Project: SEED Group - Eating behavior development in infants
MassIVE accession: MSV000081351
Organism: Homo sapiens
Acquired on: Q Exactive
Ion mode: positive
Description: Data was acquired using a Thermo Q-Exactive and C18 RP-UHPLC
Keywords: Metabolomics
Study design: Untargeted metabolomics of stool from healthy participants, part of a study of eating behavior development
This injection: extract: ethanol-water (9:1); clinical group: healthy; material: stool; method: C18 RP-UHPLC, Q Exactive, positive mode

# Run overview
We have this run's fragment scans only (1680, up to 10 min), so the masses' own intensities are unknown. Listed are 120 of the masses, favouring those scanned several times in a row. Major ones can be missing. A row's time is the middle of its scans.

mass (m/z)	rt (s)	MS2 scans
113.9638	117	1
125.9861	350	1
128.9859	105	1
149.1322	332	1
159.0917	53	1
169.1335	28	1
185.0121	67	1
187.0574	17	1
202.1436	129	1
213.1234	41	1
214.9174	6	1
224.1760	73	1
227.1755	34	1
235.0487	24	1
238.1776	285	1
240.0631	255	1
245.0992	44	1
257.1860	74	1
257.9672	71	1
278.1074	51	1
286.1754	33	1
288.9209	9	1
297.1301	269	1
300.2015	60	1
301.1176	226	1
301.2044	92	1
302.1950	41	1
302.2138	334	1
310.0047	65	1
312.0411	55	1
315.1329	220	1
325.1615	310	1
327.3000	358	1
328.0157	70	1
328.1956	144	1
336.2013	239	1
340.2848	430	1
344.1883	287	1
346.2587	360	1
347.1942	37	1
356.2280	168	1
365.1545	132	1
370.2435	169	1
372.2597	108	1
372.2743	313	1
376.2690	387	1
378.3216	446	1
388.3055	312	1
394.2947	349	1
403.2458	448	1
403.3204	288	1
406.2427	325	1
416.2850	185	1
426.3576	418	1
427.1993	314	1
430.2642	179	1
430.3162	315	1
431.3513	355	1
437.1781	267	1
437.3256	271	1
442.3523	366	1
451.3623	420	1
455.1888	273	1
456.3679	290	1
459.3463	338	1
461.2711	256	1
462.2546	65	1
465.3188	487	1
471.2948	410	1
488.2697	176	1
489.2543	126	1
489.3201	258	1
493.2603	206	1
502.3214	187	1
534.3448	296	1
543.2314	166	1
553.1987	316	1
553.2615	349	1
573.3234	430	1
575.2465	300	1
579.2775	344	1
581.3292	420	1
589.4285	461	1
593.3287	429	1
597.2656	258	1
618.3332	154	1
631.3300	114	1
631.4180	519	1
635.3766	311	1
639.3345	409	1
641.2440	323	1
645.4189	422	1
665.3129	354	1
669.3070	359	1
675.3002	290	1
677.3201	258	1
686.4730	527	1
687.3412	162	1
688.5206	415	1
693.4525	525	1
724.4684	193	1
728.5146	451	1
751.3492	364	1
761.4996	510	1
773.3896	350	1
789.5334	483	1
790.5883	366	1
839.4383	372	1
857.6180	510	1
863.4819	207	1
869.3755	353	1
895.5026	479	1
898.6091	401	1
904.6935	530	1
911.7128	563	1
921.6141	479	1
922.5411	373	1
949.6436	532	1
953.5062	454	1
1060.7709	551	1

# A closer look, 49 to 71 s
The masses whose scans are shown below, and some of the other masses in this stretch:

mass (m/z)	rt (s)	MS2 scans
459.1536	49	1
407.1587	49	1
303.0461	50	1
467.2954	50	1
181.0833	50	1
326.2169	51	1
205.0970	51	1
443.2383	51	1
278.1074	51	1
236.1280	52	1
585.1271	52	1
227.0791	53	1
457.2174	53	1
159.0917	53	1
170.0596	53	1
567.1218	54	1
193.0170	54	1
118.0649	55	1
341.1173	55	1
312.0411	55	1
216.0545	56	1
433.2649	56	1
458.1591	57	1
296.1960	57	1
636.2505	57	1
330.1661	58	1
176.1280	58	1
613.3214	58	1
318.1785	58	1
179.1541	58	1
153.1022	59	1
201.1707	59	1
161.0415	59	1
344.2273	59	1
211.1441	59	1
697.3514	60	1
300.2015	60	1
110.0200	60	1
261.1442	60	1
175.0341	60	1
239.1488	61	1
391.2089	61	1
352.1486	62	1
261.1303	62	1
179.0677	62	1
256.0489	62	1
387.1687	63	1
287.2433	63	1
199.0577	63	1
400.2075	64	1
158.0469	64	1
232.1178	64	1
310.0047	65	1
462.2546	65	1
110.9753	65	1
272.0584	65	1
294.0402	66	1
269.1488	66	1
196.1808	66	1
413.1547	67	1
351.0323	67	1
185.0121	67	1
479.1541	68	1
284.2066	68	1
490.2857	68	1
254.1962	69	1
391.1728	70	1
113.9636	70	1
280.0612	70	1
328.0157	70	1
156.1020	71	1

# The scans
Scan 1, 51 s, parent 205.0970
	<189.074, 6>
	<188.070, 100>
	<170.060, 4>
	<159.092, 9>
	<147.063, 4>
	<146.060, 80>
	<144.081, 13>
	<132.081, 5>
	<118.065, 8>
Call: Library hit: Tryptophan; C11H12N2O2; [M+H]+; NC(Cc1c[nH]c2ccccc12)C(=O)O. Could also be O=C(O)CNCc1c[nH]c2ccccc12.
Peak assignments: 118.065 C8H8N+ loss of C3H5NO2 | 132.081 C9H10N+ loss of C2H3NO2 | 144.081 C10H10N+ loss of CH3NO2 | 146.060 C9H8NO+ loss of C2H5NO | 159.092 C10H11N2+ loss of CH2O2 | 170.060 C11H8NO+ loss of H2O + NH3 | 188.070 C11H10NO2+ loss of NH3

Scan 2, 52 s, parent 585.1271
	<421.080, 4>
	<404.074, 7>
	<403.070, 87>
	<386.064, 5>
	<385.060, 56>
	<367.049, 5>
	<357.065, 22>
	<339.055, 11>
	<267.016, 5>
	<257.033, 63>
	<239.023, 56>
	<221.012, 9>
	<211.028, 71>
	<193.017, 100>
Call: Tentative formulas, best first: C25H29O14S+, score 0.90. Top candidate: [M+H]+ of C25H28O14S. Under C25H29O14S+: fragment formulas: 403.070 C16H19O10S+, 267.016 C8H11O8S+, 257.033 C7H13O8S+, 239.023 C7H11O7S+, 221.012 C7H9O6S+, 211.028 C6H11O6S+, 193.017 C6H9O5S+. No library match.

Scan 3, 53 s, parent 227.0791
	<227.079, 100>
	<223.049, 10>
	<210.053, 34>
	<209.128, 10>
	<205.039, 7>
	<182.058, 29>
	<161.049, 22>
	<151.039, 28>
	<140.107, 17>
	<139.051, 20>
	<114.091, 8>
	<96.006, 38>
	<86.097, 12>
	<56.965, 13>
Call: Elutes with scan 1, and together they fit one molecule, C11H12N2O2, as [M+H]+ there and [M+Na]+ here. Tentatively Tryptophan, NC(Cc1c[nH]c2ccccc12)C(=O)O (C11H12N2O2, [M+Na]+). (p = 0.58).
Candidates for C11H12N2O2 [M+Na]+, with the chance of each: 0.58 Tryptophan, NC(Cc1c[nH]c2ccccc12)C(=O)O | 0.04 Isotryptophan, NC(Cc1cc2ccccc2[nH]1)C(=O)O | 0.38 other
Peak assignments: 96.006 C2H3NNaO2+ | 151.039 C9H6NNa+• | 182.058 C10H9NNaO+ loss of CH3NO | 210.053 C11H9NNaO2+ loss of NH3 | 227.079 precursor

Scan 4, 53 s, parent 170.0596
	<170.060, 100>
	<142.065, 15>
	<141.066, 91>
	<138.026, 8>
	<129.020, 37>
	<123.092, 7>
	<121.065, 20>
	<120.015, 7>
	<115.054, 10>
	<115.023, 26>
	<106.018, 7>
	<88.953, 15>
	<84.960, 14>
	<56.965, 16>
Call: Best ion formula, uncertain: C11H8NO+. A better scan would help confirm this. Much of the strong signal is not assigned to this ion.

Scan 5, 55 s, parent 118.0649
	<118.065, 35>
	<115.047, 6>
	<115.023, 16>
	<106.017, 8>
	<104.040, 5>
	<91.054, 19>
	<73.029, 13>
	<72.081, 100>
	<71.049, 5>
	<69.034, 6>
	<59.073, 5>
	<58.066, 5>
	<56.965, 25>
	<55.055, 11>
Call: Ion formula C8H8N+; adduct and structure open. Possibly formed in the source. Much of the strong signal is not assigned to this ion.

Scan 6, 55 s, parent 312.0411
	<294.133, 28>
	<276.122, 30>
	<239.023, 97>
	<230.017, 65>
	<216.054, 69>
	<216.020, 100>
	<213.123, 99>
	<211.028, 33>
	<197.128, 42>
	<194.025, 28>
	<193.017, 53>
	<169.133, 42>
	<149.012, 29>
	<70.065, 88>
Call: Small ions: 70.065 C4H8N+. No confident formula. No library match.

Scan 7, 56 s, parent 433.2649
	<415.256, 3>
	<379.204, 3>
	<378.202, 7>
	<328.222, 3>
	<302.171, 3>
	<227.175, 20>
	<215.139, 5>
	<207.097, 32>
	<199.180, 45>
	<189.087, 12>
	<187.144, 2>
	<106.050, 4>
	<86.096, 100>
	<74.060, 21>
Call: Likely formula C19H36N4O7 ([M+H]+, ion C19H37N4O7+). (p = 1.00). Likely class: Polypeptides.
Peak assignments: 74.060 C3H8NO+ | 86.096 C5H12N+ | 189.087 C7H13N2O4+ | 199.180 C11H23N2O+ | 207.097 C7H15N2O5+ | 215.139 C10H19N2O3+ | 227.175 C12H23N2O2+

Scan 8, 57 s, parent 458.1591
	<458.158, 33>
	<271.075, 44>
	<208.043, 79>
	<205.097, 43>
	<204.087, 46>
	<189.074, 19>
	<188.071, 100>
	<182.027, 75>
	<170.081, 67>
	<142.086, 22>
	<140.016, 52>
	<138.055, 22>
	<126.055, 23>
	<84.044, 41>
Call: Small ions: 170.081 C8H12NO3+, 126.055 C6H8NO2+, 84.044 C4H6NO+. Tentative formulas, best first: C19H28N3O8S+, score 0.48. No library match.

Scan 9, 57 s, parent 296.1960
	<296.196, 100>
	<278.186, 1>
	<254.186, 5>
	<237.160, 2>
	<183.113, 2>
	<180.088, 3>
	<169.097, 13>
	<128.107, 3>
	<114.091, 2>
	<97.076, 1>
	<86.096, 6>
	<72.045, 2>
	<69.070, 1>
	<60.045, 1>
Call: Likely formula C15H25N3O3 ([M+H]+, ion C15H26N3O3+). (p = 0.79).
Peak assignments: 60.045 C2H6NO+ | 69.070 C5H9+ | 72.045 C3H6NO+ | 86.096 C5H12N+ | 97.076 C5H9N2+ | 114.091 C6H12NO+ | 128.107 C7H14NO+ | 169.097 C8H13N2O2+ | 183.113 C9H15N2O2+ | 237.160 C13H21N2O2+ loss of C2H5NO | 254.186 C13H24N3O2+ loss of C2H2O | 278.186 C15H24N3O2+ loss of H2O | 296.196 precursor

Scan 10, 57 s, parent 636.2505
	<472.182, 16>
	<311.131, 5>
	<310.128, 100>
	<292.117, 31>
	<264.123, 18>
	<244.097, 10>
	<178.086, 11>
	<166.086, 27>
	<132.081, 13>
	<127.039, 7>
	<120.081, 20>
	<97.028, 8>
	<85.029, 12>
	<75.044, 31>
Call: Likely formula C27H41NO16 ([M+H]+, ion C27H42NO16+). (p = 0.87). Likely class: Organooxygen compounds.
Peak assignments: 75.044 C3H7O2+ | 85.029 C4H5O2+ | 97.028 C5H5O2+ | 120.081 C8H10N+ | 127.039 C6H7O3+ | 132.081 C9H10N+ | 166.086 C9H12NO2+ | 178.086 C10H12NO2+ | 244.097 C14H14NO3+ | 264.123 C14H18NO4+ | 292.117 C15H18NO5+ | 310.128 C15H20NO6+ | 472.182 C21H30NO11+

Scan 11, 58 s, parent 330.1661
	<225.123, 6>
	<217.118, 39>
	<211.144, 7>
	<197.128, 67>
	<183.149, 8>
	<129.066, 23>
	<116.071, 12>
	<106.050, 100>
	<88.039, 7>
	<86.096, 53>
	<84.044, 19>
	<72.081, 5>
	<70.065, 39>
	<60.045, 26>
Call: Ion formula C14H24N3O6+; adduct and structure open. (p = 1.00).
Peak assignments: 60.045 C2H6NO+ | 70.065 C4H8N+ | 72.081 C4H10N+ | 84.044 C4H6NO+ | 86.096 C5H12N+ | 88.039 C3H6NO2+ | 106.050 C3H8NO3+ | 116.071 C5H10NO2+ | 129.066 C5H9N2O2+ | 183.149 C10H19N2O+ | 197.128 C10H17N2O2+ | 211.144 C11H19N2O2+ | 217.118 C9H17N2O4+ | 225.123 C11H17N2O3+

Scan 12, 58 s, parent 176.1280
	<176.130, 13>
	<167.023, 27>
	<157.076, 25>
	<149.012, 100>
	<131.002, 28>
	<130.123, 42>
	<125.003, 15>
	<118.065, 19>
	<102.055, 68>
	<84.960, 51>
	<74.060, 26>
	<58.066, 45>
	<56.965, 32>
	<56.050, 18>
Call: Likely formula C8H17NO3 ([M+H]+, ion C8H18NO3+). Much of the strong signal is not assigned to this ion.

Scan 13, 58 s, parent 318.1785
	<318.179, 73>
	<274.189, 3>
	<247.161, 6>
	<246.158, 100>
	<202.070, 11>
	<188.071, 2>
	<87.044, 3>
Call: Elutes with scan 9, and together they fit one molecule, C15H25N3O3, as [M+H]+ there and [M+Na]+ here. The ion is then C15H25N3NaO3+.
Peak assignments: 246.158 C12H21N3NaO+ loss of C3H4O2 | 318.179 precursor

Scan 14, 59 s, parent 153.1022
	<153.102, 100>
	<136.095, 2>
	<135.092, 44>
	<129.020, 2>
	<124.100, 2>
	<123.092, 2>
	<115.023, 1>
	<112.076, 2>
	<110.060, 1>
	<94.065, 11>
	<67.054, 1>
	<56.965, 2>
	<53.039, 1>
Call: Likely formula C8H12N2O ([M+H]+, ion C8H13N2O+). (p = 0.93).
Candidates for C8H12N2O [M+H]+, with the chance of each: 0.41 (3,5,6-trimethylpyrazin-2-yl)methanol, Cc1nc(C)c(CO)nc1C | 0.09 (2,4,6-trimethylpyrimidin-5-yl)methanol, Cc1nc(C)c(CO)c(C)n1 | 0.50 other
Peak assignments: 94.065 C6H8N+ loss of C2H5NO | 112.076 C6H10NO+ loss of C2H3N | 123.092 C7H11N2+ loss of CH2O | 135.092 C8H11N2+ loss of H2O | 153.102 precursor

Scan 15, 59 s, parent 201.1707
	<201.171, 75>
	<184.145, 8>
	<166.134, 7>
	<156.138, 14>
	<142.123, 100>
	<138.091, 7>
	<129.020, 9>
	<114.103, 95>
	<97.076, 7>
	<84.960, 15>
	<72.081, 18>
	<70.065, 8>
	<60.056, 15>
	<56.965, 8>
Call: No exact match. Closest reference: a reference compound, CC(O)CNCCc1c[nH]cn1 ([M+NH4]+ 187.1553), shifted by +14.0157 (+CH2). That gives C9H17N3O ([M+NH4]+). The link is tentative.
Peak assignments: 70.065 C4H8N+ | 72.081 C4H10N+ | 97.076 C5H9N2+ | 114.103 C5H12N3+ loss of C4H9NO | 142.123 C8H16NO+ loss of CH5N3 | 166.134 C9H16N3+ loss of H2O + NH3 | 184.145 C9H18N3O+ loss of NH3 | 201.171 precursor

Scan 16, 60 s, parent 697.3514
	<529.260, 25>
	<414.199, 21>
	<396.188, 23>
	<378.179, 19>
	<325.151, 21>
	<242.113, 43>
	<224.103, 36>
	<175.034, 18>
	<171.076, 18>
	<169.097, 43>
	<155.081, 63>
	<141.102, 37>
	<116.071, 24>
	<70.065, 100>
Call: Small ions: 171.076 C7H11N2O3+, 155.081 C7H11N2O2+, 116.071 C5H10NO2+, 70.065 C4H8N+. No confident formula. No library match.

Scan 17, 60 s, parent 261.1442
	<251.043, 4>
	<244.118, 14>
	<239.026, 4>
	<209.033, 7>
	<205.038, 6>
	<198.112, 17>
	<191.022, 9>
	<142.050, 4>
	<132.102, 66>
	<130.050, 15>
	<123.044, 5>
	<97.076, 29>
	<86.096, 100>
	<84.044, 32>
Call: Likely formula C11H20N2O5 ([M+H]+, ion C11H21N2O5+). (p = 0.92). Likely class: Carboxylic acids and derivatives.
Candidates for C11H20N2O5 [M+H]+, with the chance of each: 0.19 gamma-Glutamylleucine, CC(C)CC(NC(=O)CCC(N)C(=O)O)C(=O)O | 0.11 gamma-Glu-Ile, CCC(C)C(NC(=O)CCC(N)C(=O)O)C(=O)O | 0.09 Glu-Leu, CC(C)CC(NC(=O)C(N)CCC(=O)O)C(=O)O | 0.61 other
Peak assignments: 84.044 C4H6NO+ | 86.096 C5H12N+ | 97.076 C5H9N2+ | 123.044 C7H7O2+ | 130.050 C5H8NO3+ | 132.102 C6H14NO2+ | 142.050 C6H8NO3+ | 198.112 C10H16NO3+ loss of CH5NO2 | 244.118 C11H18NO5+ loss of NH3

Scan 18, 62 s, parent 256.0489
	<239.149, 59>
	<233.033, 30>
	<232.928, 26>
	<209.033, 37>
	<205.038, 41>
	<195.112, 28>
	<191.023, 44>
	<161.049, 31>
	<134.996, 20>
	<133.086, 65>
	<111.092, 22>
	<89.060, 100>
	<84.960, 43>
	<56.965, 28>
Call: Small ions: 89.060 C4H9O2+. No confident formula. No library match.

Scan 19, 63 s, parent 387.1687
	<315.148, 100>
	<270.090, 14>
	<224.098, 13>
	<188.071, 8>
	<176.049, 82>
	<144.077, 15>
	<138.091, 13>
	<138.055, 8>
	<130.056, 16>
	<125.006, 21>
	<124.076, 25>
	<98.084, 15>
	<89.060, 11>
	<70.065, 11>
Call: Small ions: 138.091 C8H12NO+, 124.076 C7H10NO+, 89.060 C4H9O2+, 70.065 C4H8N+. Tentative formulas, best first: C16H27N4O5S+, score 0.11. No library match.

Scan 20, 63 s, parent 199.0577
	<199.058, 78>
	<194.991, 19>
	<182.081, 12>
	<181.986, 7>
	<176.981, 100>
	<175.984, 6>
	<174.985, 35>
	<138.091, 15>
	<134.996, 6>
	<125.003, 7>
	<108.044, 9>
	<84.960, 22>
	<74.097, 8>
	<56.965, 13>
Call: Small ions: 108.044 C6H6NO+. No confident formula. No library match.

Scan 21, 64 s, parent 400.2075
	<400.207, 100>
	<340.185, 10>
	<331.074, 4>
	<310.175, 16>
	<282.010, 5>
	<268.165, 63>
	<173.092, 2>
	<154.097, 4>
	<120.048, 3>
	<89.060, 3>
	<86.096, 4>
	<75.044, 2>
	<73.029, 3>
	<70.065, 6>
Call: [M+H]+ of C18H29N3O7, probably CCCCCCCCC(=O)ONc1ccn(C2OC(CO)C(O)C2O)c(=O)n1. (p = 0.71).
Candidates for C18H29N3O7 [M+H]+, with the chance of each: 0.71 CCCCCCCCC(=O)ONc1ccn(C2OC(CO)C(O)C2O)c(=O)n1 | 0.29 other
Peak assignments: 70.065 C4H8N+ | 73.029 C3H5O2+ | 86.096 C5H12N+ | 89.060 C4H9O2+ | 154.097 C7H12N3O+ | 268.165 C13H22N3O3+ (*n1ccc(NOC(=O)CCCCCCCC)nc1=O) | 310.175 C15H24N3O4+ loss of C3H6O3 | 340.185 C16H26N3O5+ loss of C2H4O2 | 400.207 precursor

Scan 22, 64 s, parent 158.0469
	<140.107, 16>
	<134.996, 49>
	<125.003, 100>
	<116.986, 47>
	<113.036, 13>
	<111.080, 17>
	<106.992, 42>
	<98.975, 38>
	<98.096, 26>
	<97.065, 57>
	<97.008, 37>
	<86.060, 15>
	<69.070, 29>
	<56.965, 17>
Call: Small ions: 69.070 C5H9+. No confident formula. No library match.

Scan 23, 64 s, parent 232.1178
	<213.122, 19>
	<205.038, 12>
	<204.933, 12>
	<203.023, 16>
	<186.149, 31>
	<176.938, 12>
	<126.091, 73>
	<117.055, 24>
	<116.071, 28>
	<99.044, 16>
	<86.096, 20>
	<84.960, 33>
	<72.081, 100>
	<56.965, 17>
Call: Likely formula C10H17NO5 ([M+H]+, ion C10H18NO5+). (p = 0.94). Likely class: Carboxylic acids and derivatives.
Peak assignments: 72.081 C4H10N+ | 86.096 C5H12N+ | 99.044 C5H7O2+ | 116.071 C5H10NO2+ | 117.055 C5H9O3+ | 126.091 C7H12NO+

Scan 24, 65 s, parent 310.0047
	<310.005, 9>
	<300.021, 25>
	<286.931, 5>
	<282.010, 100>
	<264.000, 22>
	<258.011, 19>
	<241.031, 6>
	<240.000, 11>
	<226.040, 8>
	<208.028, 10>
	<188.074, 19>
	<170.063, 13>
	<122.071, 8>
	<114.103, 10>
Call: Neutral losses: CO to 282.010, CH2O2 to 264.000. Tentative formulas, best first: C9H12NO7S2+, score 0.14. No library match.

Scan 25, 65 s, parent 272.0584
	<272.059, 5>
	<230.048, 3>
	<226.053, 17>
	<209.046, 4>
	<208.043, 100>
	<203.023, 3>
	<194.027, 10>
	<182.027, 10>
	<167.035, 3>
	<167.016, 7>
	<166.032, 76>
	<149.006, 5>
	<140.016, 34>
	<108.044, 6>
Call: Likely formula C11H13NO5S ([M+H]+, ion C11H14NO5S+). (p = 0.99).
Candidates for C11H13NO5S [M+H]+, with the chance of each: 0.22 CC(=O)Nc1ccc(O)c(SCC(O)C(=O)O)c1 (in silico) | 0.78 other
Peak assignments: 108.044 C6H6NO+ | 140.016 C6H6NOS+ | 149.006 C8H5OS+ | 166.032 C8H8NOS+ | 167.016 C8H7O2S+ | 182.027 C8H8NO2S+ loss of C3H6O3 | 194.027 C9H8NO2S+ loss of C2H6O3 | 208.043 C10H10NO2S+ loss of CH2O2 + H2O | 226.053 C10H12NO3S+ loss of CH2O2 | 272.059 precursor

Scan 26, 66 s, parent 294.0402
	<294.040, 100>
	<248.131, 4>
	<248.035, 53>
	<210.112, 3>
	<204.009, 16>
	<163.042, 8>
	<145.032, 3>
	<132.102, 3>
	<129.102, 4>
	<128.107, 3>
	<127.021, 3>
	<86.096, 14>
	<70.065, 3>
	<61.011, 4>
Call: Appears at about the same time as scan 25, and the two masses fit one molecule, C11H13NO5S, as [M+H]+ there and [M+Na]+ here. That would make the ion C11H13NNaO5S+.
Peak assignments: 61.011 C2H5S+ | 70.065 C4H8N+ | 127.021 C6H7OS+ | 145.032 C6H9O2S+ | 163.042 C6H11O3S+ | 204.009 C8H7NNaO2S+ loss of C3H6O3 | 248.035 C10H11NNaO3S+ loss of CH2O2 | 294.040 precursor

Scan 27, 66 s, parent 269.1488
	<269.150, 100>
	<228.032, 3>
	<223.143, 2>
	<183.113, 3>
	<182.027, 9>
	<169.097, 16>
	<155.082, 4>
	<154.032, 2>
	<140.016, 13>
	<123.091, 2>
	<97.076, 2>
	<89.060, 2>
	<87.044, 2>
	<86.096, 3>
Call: Likely formula C13H20N2O4 ([M+H]+, ion C13H21N2O4+). A better scan would help confirm this. (p = 0.72).
Peak assignments: 86.096 C5H12N+ | 87.044 C4H7O2+ | 89.060 C4H9O2+ | 97.076 C5H9N2+ | 123.091 C7H11N2+ | 155.082 C7H11N2O2+ | 169.097 C8H13N2O2+ | 183.113 C9H15N2O2+ loss of C4H6O2 | 269.150 precursor

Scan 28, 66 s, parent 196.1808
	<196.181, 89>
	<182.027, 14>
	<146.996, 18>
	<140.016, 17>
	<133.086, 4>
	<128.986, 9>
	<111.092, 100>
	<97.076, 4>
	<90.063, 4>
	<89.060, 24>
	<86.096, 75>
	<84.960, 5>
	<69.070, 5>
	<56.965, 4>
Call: Best ion formula, uncertain: C11H22N3+. (p = 0.51).
Candidates for C11H21N3 [M+H]+, with the chance of each: 0.23 di(piperidin-1-yl)methanimine, N=C(N1CCCCC1)N1CCCCC1 | 0.77 other
Peak assignments: 69.070 C5H9+ | 86.096 C5H12N+ | 97.076 C5H9N2+ loss of C6H13N | 111.092 C6H11N2+ loss of C5H11N | 196.181 precursor

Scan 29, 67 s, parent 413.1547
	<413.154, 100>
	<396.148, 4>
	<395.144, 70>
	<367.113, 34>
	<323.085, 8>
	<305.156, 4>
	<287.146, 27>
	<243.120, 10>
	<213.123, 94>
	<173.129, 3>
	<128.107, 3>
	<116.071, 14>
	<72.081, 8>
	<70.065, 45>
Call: Neutral losses: H2O to 395.144, C2H6O to 367.113. Small ions: 116.071 C5H10NO2+, 72.081 C4H10N+, 70.065 C4H8N+. No confident formula. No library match.

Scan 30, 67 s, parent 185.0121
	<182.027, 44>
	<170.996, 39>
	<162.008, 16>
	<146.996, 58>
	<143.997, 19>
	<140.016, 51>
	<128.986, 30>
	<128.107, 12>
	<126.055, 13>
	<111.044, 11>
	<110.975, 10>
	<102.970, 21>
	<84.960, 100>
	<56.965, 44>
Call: No confident formula. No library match.

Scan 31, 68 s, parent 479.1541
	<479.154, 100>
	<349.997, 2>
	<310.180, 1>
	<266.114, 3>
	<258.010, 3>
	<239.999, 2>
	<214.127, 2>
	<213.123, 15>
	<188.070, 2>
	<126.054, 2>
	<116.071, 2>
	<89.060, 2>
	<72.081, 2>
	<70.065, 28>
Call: Small ions: 116.071 C5H10NO2+, 89.060 C4H9O2+, 72.081 C4H10N+, 70.065 C4H8N+. No confident formula. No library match.

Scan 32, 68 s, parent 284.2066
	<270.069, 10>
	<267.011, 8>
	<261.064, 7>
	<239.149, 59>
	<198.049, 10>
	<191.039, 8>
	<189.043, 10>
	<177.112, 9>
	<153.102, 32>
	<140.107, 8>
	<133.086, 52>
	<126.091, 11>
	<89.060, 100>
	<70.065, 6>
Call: Tentatively 3,6,9,12,15-Pentaoxaheptadecan-1-ol, CCOCCOCCOCCOCCOCCO (C12H26O6, [M+NH4]+). (p = 0.50).
Candidates for C12H26O6 [M+NH4]+, with the chance of each: 0.50 3,6,9,12,15-Pentaoxaheptadecan-1-ol, CCOCCOCCOCCOCCOCCO | 0.50 other
Peak assignments: 89.060 C4H9O2+ | 239.149 C10H23O6+ loss of C2H7N

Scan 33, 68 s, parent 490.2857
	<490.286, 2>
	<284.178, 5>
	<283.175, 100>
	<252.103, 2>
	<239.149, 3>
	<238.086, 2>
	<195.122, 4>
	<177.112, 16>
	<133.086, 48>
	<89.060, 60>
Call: Best ion formula, uncertain: C20H44NO12+. This ion alone may not settle the call. (p = 0.58).
Peak assignments: 89.060 C4H9O2+ | 177.112 C8H17O4+ | 195.122 C8H19O5+ | 283.175 C12H27O7+ | 490.286 precursor

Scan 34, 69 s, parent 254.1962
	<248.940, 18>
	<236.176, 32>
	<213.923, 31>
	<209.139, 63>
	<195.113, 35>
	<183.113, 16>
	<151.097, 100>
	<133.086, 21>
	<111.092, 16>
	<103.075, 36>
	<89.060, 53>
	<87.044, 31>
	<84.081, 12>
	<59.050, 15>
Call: Likely formula C11H24O5 ([M+NH4]+, ion C11H28NO5+). (p = 0.82).
Peak assignments: 59.050 C3H7O+ | 87.044 C4H7O2+ | 89.060 C4H9O2+ | 103.075 C5H11O2+ | 151.097 C6H15O4+ | 209.139 C9H21O5+ loss of C2H7N

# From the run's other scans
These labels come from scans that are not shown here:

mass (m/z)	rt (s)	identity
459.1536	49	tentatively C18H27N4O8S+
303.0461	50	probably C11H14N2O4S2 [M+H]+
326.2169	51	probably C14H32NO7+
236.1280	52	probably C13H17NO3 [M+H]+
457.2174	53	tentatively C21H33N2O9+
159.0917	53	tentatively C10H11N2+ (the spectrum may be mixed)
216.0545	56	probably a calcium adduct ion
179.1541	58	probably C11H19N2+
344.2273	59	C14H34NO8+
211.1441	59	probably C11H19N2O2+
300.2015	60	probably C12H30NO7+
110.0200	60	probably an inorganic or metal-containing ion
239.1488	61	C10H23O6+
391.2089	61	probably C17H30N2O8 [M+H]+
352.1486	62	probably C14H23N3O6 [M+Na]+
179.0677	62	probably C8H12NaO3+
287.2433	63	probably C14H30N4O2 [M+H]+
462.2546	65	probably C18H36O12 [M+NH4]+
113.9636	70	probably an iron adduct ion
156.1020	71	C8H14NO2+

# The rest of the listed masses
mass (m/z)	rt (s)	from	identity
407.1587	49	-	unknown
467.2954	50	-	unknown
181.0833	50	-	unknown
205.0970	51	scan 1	putatively Tryptophan or an isomer, C11H12N2O2 [M+H]+
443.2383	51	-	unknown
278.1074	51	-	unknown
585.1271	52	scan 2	unknown
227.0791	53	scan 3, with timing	probably [M+Na]+ of the molecule that gives 205.0970 (putatively Tryptophan or an isomer)
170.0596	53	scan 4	tentatively C11H8NO+ (the spectrum may be mixed)
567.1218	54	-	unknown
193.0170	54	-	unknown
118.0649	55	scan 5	probably C8H8N+ (the spectrum may be mixed)
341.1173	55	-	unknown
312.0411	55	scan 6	unknown
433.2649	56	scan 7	probably C19H36N4O7 [M+H]+
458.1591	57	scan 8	unknown
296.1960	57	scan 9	probably C15H25N3O3 [M+H]+
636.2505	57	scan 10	probably C27H41NO16 [M+H]+
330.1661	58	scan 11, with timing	probably [M+H]+ of the molecule that gives 352.1486 (C14H23N3O6)
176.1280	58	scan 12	probably C8H17NO3 [M+H]+ (the spectrum may be mixed)
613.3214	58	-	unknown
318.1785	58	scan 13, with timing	probably [M+Na]+ of the molecule that gives 296.1960 (C15H25N3O3)
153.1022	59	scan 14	probably C8H12N2O [M+H]+
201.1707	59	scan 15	probably C9H17N3O [M+NH4]+
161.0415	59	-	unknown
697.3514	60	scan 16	unknown
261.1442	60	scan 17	probably C11H20N2O5 [M+H]+
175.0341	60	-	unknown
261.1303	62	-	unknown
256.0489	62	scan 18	unknown
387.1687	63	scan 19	unknown
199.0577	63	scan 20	unknown
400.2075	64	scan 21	likely CCCCCCCCC(=O)ONc1ccn(C2OC(CO)C(O)C2O)c(=O)n1, C18H29N3O7 [M+H]+
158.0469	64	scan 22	unknown
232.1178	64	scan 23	probably C10H17NO5 [M+H]+
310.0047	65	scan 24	unknown
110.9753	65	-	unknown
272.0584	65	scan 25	probably C11H13NO5S [M+H]+
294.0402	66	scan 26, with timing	probably [M+Na]+ of the molecule that gives 272.0584 (C11H13NO5S)
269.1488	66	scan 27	probably C13H20N2O4 [M+H]+
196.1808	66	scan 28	tentatively C11H22N3+
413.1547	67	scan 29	unknown
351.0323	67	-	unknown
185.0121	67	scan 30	unknown
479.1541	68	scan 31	unknown
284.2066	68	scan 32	tentatively 3,6,9,12,15-Pentaoxaheptadecan-1-ol, C12H26O6 [M+NH4]+, usually a lab contaminant
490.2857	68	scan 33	tentatively C20H44NO12+
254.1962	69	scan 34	probably C11H24O5 [M+NH4]+
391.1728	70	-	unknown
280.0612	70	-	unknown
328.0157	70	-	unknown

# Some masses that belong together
- At 51 s, 2 masses probably come from one molecule, putatively Tryptophan or an isomer (C11H12N2O2): 205.0970 [M+H]+ and 227.0791 [M+Na]+.
- At 57 s, 2 masses probably come from one molecule, C15H25N3O3: 296.1960 [M+H]+ and 318.1785 [M+Na]+.
- At 62 s, 2 masses probably come from one molecule, C14H23N3O6: 352.1486 [M+Na]+ and 330.1661 [M+H]+.
- At 65 s, 2 masses probably come from one molecule, C11H13NO5S: 272.0584 [M+H]+ and 294.0402 [M+Na]+.